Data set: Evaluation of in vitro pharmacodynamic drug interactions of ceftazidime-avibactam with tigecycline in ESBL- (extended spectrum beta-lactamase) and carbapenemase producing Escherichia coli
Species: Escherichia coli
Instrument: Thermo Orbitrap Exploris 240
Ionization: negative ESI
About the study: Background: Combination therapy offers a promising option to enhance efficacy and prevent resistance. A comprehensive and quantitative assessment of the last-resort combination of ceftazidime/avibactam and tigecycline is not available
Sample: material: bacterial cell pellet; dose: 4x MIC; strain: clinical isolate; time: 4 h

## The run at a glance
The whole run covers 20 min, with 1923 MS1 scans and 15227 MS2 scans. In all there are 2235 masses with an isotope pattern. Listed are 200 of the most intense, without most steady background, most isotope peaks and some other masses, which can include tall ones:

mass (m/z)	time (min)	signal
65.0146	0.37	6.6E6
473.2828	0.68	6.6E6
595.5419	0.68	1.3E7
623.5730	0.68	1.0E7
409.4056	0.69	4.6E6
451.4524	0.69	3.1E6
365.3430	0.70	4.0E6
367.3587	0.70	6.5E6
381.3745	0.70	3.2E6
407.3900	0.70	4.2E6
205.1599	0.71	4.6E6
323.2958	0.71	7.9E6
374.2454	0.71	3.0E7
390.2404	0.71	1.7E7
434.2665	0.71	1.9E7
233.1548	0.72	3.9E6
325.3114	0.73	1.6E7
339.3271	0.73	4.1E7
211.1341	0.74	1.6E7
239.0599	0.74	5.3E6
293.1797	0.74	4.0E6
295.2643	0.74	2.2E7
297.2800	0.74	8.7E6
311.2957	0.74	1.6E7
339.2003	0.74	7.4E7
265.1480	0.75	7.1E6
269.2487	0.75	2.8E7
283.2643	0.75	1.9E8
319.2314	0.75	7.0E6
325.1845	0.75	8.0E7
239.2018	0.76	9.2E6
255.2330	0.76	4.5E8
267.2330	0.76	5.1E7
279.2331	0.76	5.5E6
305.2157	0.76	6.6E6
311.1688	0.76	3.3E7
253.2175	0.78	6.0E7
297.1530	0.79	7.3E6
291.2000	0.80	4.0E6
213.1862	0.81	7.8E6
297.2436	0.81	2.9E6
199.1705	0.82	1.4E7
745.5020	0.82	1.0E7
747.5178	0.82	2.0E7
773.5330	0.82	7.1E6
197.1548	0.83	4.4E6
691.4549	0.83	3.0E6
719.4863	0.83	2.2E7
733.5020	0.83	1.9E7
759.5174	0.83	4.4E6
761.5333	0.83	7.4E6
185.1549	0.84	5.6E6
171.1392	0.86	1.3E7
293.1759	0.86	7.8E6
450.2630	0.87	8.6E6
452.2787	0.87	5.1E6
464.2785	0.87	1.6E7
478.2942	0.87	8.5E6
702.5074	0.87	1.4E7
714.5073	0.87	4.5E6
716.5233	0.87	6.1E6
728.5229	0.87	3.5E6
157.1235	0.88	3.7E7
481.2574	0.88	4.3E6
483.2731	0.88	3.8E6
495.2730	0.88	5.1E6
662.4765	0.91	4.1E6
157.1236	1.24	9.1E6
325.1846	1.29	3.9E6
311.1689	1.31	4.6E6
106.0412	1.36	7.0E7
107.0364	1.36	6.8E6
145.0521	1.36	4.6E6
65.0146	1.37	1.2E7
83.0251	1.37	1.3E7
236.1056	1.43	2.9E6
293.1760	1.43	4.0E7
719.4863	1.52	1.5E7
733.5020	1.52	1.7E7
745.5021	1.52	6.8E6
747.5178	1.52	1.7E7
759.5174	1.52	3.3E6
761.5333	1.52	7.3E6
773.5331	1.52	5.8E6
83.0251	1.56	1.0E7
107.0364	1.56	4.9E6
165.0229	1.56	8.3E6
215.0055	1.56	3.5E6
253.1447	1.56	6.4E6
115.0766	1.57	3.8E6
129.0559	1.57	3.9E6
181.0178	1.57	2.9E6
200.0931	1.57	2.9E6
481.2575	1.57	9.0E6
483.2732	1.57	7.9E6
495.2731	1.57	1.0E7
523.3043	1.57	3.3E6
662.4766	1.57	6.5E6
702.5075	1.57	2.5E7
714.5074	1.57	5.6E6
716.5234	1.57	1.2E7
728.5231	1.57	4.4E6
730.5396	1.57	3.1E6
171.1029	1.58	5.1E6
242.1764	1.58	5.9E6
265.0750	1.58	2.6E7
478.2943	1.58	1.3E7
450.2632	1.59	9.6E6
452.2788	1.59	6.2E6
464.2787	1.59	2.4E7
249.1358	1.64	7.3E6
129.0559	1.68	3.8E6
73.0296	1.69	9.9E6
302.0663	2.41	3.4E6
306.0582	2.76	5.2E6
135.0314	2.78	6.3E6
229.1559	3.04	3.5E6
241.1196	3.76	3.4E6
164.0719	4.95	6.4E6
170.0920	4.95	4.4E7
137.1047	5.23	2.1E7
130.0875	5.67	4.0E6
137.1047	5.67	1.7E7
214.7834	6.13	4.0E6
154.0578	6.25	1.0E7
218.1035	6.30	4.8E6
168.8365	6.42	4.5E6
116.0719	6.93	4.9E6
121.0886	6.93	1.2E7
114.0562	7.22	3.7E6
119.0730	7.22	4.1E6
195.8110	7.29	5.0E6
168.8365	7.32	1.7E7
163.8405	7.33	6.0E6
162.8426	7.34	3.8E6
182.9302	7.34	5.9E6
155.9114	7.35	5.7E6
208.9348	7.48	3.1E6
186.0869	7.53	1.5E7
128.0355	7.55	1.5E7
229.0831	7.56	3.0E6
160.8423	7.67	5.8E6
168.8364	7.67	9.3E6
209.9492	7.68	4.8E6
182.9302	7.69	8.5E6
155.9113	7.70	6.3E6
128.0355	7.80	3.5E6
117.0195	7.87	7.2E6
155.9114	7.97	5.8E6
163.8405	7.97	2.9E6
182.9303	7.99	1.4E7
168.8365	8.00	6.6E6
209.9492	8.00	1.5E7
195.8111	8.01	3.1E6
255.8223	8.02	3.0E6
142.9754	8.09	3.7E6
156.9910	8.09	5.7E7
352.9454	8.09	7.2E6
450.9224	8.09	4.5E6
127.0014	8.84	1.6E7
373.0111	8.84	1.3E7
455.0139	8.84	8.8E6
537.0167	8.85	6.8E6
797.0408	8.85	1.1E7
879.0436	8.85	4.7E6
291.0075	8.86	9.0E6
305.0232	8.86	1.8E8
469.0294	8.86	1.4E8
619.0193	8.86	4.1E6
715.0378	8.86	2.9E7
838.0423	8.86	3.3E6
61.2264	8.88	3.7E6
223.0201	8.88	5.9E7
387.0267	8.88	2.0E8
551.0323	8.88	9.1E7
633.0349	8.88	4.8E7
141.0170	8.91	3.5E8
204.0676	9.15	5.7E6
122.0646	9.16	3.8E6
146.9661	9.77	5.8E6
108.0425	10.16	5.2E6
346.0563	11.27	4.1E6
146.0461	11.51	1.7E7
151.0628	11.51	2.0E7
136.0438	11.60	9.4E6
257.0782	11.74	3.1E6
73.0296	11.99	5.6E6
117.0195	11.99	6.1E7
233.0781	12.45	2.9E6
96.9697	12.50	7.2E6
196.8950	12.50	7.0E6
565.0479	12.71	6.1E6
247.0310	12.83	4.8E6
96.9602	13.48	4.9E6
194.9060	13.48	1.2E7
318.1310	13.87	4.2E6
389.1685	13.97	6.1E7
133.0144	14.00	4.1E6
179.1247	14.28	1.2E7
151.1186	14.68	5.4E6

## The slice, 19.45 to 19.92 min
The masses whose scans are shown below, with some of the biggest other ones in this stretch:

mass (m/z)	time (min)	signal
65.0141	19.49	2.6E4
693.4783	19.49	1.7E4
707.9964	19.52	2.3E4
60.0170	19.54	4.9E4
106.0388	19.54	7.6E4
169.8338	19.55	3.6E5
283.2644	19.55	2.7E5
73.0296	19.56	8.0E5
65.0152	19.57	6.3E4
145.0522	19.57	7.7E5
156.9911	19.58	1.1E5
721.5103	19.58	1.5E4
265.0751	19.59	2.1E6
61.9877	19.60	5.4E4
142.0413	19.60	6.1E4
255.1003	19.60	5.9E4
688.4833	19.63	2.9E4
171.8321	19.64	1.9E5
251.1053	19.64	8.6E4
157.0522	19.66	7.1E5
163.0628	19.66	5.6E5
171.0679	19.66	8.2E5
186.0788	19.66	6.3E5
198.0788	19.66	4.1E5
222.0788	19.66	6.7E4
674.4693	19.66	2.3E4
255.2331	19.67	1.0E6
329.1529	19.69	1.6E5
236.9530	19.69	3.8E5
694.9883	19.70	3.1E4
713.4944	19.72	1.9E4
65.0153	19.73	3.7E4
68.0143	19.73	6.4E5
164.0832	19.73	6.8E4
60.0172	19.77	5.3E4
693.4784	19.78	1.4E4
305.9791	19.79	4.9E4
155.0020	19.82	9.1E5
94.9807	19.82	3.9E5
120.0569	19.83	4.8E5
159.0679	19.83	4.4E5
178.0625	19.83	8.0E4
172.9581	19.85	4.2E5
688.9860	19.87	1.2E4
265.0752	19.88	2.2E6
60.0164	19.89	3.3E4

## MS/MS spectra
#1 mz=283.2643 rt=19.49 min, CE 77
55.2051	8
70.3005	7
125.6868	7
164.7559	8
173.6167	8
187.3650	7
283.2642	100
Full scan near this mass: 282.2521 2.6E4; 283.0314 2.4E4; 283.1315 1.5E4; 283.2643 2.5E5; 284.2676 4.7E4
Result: Ion formula C18H35O2-; adduct and structure open. A better scan would help confirm this.

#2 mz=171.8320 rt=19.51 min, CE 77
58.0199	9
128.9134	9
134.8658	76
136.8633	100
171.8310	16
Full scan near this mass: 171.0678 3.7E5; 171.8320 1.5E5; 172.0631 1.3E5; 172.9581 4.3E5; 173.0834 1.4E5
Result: Likely inorganic or metal-containing ion. A better scan would help confirm this. The spectrum may be mixed.

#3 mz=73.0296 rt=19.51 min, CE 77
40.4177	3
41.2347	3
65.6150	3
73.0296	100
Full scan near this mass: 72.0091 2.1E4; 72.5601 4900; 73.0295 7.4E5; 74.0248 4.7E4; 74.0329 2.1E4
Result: Tentative composition C3H5O2-. A better scan would help confirm this.

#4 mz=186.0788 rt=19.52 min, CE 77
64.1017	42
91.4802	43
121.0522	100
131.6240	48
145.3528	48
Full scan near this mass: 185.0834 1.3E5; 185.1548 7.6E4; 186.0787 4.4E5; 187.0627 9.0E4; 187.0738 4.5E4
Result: Ion formula C9H8N5-; adduct and structure open. A better scan would help confirm this. Much of the strong signal is not assigned to this ion.

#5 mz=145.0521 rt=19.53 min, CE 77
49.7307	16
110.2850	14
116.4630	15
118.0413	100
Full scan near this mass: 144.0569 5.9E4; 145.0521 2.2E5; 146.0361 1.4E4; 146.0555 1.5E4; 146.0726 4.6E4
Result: Ion C7H5N4-, likely [M-H]- of C7H6N4; structure open. A better scan would help confirm this.
Assigned peaks:
118.0413 C6H4N3- (HCN lost)

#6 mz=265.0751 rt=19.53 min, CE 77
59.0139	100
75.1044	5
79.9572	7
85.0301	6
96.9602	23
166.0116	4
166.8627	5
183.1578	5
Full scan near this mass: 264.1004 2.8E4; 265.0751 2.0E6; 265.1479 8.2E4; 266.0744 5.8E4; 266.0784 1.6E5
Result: Ion formula C10H17O6S-; adduct and structure open. A better scan would help confirm this.
Assigned peaks:
59.0139 C2H3O2-
85.0301 C4H5O2-
96.9602 HO4S-

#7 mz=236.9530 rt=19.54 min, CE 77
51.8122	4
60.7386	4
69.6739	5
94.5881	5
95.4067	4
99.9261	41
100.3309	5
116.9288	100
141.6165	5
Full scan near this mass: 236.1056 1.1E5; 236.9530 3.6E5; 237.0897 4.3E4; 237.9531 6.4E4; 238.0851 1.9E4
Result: Likely inorganic or metal-containing ion. A better scan would help confirm this.

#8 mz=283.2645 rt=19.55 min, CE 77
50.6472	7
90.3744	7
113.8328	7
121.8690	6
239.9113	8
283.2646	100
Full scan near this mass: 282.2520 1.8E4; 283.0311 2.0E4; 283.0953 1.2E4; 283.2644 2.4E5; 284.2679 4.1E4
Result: Ion formula C18H35O2-; adduct and structure open. A better scan would help confirm this.

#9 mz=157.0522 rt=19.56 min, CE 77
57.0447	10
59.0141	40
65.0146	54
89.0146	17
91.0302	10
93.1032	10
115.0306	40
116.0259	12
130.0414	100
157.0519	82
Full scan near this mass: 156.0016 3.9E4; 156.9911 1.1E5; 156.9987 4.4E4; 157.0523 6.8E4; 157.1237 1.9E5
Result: Ion C8H5N4-, likely [M-H]- of C8H6N4; structure open. The spectrum may be mixed.
Assigned peaks:
65.0146 C3HN2- (C5H4N2 lost)
91.0302 C5H3N2- (C3H2N2 lost)
130.0414 C7H4N3- (HCN lost)
157.0519 precursor

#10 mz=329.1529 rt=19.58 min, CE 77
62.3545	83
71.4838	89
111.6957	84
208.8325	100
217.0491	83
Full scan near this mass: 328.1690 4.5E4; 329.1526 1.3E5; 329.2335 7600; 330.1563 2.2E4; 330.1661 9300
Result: Tentative composition C17H26ClO4-. A better scan would help confirm this. Much of the strong signal is not assigned to this ion.

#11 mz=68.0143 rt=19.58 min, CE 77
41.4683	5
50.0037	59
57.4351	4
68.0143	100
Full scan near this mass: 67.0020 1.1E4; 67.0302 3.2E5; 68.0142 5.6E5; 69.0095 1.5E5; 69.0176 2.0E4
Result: Ion C3H2NO-, likely [M-H]- of C3H3NO; structure open. A better scan would help confirm this.
Assigned peaks:
50.0037 C3N- (H2O lost)
68.0143 precursor

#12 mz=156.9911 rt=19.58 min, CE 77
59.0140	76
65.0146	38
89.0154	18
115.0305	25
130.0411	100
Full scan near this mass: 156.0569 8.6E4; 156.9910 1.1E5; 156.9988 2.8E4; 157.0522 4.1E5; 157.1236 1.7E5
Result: Mass differences fit H3PO4 to 59.0140. The spectrum may be mixed.

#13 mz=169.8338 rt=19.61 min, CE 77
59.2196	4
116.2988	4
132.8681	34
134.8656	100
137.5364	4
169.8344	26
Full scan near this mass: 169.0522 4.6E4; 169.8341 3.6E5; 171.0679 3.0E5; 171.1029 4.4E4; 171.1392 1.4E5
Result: Likely inorganic or metal-containing ion. A better scan would help confirm this.

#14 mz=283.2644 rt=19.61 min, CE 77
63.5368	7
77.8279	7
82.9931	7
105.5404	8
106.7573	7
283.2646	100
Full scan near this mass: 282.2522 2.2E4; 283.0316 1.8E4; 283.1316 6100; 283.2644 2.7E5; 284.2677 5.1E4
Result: Ion formula C18H35O2-; adduct and structure open. A better scan would help confirm this.

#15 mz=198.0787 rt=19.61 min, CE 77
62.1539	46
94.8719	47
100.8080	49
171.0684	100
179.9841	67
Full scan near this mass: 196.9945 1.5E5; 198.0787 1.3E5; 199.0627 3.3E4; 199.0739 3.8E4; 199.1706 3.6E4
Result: Tentative composition C10H8N5-. Much of the strong signal is not assigned to this ion.

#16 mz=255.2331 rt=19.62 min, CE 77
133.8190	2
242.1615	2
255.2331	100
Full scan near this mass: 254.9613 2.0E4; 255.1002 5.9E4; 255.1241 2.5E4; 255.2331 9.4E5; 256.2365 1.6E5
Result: Ion formula C16H31O2-; adduct and structure open. A better scan would help confirm this.

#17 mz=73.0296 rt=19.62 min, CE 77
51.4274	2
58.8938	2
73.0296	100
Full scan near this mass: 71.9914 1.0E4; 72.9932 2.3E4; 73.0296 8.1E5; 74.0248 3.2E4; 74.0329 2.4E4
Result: Ion formula C3H5O2-; adduct and structure open. A better scan would help confirm this.

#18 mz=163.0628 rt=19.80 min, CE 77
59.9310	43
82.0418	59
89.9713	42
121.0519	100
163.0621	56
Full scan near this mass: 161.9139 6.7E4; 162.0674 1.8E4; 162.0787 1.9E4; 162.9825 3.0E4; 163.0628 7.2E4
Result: Tentative composition C7H7N4O-.
Assigned peaks:
82.0418 C3H4N3- (C4H3NO lost)
121.0519 C5H5N4- (C2H2O lost)
163.0621 precursor

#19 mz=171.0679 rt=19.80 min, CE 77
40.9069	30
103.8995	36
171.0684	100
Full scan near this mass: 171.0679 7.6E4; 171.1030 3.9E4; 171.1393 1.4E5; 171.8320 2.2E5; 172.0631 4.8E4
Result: Ion formula C9H7N4-; adduct and structure open. A better scan would help confirm this. The spectrum may be mixed.

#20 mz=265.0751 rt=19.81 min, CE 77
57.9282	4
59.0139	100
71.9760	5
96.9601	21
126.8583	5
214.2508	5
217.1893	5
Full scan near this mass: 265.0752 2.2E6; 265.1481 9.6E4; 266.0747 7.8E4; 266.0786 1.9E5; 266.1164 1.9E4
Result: Tentative composition C10H17O6S-.
Assigned peaks:
59.0139 C2H3O2-
96.9601 HO4S-

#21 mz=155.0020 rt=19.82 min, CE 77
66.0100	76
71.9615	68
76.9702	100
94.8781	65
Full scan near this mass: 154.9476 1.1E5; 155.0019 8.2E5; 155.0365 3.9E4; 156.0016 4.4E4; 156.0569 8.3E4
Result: Tentative composition C3H7O5S-.

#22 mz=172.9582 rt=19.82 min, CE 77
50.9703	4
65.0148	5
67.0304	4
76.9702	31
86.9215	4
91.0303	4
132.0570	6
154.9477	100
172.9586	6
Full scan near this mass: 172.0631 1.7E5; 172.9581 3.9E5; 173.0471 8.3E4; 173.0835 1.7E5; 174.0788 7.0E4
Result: Likely inorganic or metal-containing ion. A better scan would help confirm this.

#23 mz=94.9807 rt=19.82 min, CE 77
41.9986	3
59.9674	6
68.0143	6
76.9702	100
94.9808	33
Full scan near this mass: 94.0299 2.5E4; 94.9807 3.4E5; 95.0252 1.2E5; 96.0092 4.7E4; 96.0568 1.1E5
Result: Ion formula CH3O3S-; adduct and structure open. A better scan would help confirm this.
Candidates for CH4O3S [M-H]-, with the chance of each:
Methanesulfonic acid, CS(=O)(=O)O: 0.22
C=S(=O)(O)O: 0.05
not listed: 0.73
Assigned peaks:
76.9702 CHO2S- (H2O lost)
94.9808 precursor

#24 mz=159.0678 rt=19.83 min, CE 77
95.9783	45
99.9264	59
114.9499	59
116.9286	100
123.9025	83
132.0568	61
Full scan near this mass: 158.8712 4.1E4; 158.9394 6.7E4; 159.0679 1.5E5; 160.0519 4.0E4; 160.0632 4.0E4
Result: Ion formula C8H7N4-; adduct and structure open. A better scan would help confirm this. Much of the strong signal is not assigned to this ion. The spectrum may be mixed.

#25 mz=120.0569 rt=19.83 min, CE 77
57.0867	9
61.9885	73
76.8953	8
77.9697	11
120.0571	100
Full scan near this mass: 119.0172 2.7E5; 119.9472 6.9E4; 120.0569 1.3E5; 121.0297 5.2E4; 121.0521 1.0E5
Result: Ion formula C6H6N3-; adduct and structure open. A better scan would help confirm this.

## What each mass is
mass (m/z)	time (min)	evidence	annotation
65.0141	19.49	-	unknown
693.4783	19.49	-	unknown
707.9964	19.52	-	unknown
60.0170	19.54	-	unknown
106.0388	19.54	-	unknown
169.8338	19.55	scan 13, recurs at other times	probably an inorganic or metal-containing ion (perhaps background, or a peak's tail)
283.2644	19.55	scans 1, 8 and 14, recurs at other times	probably C18H35O2- (perhaps background, or a peak's tail)
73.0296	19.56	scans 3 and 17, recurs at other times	tentatively C3H5O2- (perhaps background, or a peak's tail)
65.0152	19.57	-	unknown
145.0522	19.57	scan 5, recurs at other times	probably C7H6N4 [M-H]- (perhaps background, or a peak's tail)
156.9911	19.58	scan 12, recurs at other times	unknown (perhaps background, or a peak's tail)
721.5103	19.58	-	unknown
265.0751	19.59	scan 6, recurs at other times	probably C10H17O6S- (perhaps background, or a peak's tail)
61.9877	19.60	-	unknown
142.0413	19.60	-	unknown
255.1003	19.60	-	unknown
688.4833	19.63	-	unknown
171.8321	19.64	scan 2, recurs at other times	probably an inorganic or metal-containing ion (perhaps background, or a peak's tail)
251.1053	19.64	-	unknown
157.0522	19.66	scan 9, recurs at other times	probably C8H6N4 [M-H]- (the spectrum may be mixed) (perhaps background, or a peak's tail)
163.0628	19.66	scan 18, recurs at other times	tentatively C7H7N4O- (perhaps background, or a peak's tail)
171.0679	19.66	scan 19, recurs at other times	probably C9H7N4- (the spectrum may be mixed) (perhaps background, or a peak's tail)
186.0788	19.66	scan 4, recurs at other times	probably C9H8N5- (the spectrum may be mixed) (perhaps background, or a peak's tail)
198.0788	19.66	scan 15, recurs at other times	tentatively C10H8N5- (the spectrum may be mixed) (perhaps background, or a peak's tail)
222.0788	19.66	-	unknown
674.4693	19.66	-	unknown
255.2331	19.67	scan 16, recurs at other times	probably C16H31O2- (perhaps background, or a peak's tail)
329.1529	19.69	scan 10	tentatively C17H26ClO4- (the spectrum may be mixed)
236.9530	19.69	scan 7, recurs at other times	probably an inorganic or metal-containing ion (perhaps background, or a peak's tail)
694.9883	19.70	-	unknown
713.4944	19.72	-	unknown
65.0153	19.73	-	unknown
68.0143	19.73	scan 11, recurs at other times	probably C3H3NO [M-H]- (perhaps background, or a peak's tail)
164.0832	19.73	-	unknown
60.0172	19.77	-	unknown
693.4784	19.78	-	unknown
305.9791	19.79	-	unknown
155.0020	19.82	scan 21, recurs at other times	tentatively C3H7O5S- (perhaps background, or a peak's tail)
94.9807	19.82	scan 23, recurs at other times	probably CH3O3S- (perhaps background, or a peak's tail)
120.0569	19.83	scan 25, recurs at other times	probably C6H6N3- (perhaps background, or a peak's tail)
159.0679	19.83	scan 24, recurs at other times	probably C8H7N4- (the spectrum may be mixed) (perhaps background, or a peak's tail)
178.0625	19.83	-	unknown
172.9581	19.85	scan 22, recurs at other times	probably an inorganic or metal-containing ion (perhaps background, or a peak's tail)
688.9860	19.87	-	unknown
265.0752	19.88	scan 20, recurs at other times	tentatively C10H17O6S- (perhaps background, or a peak's tail)
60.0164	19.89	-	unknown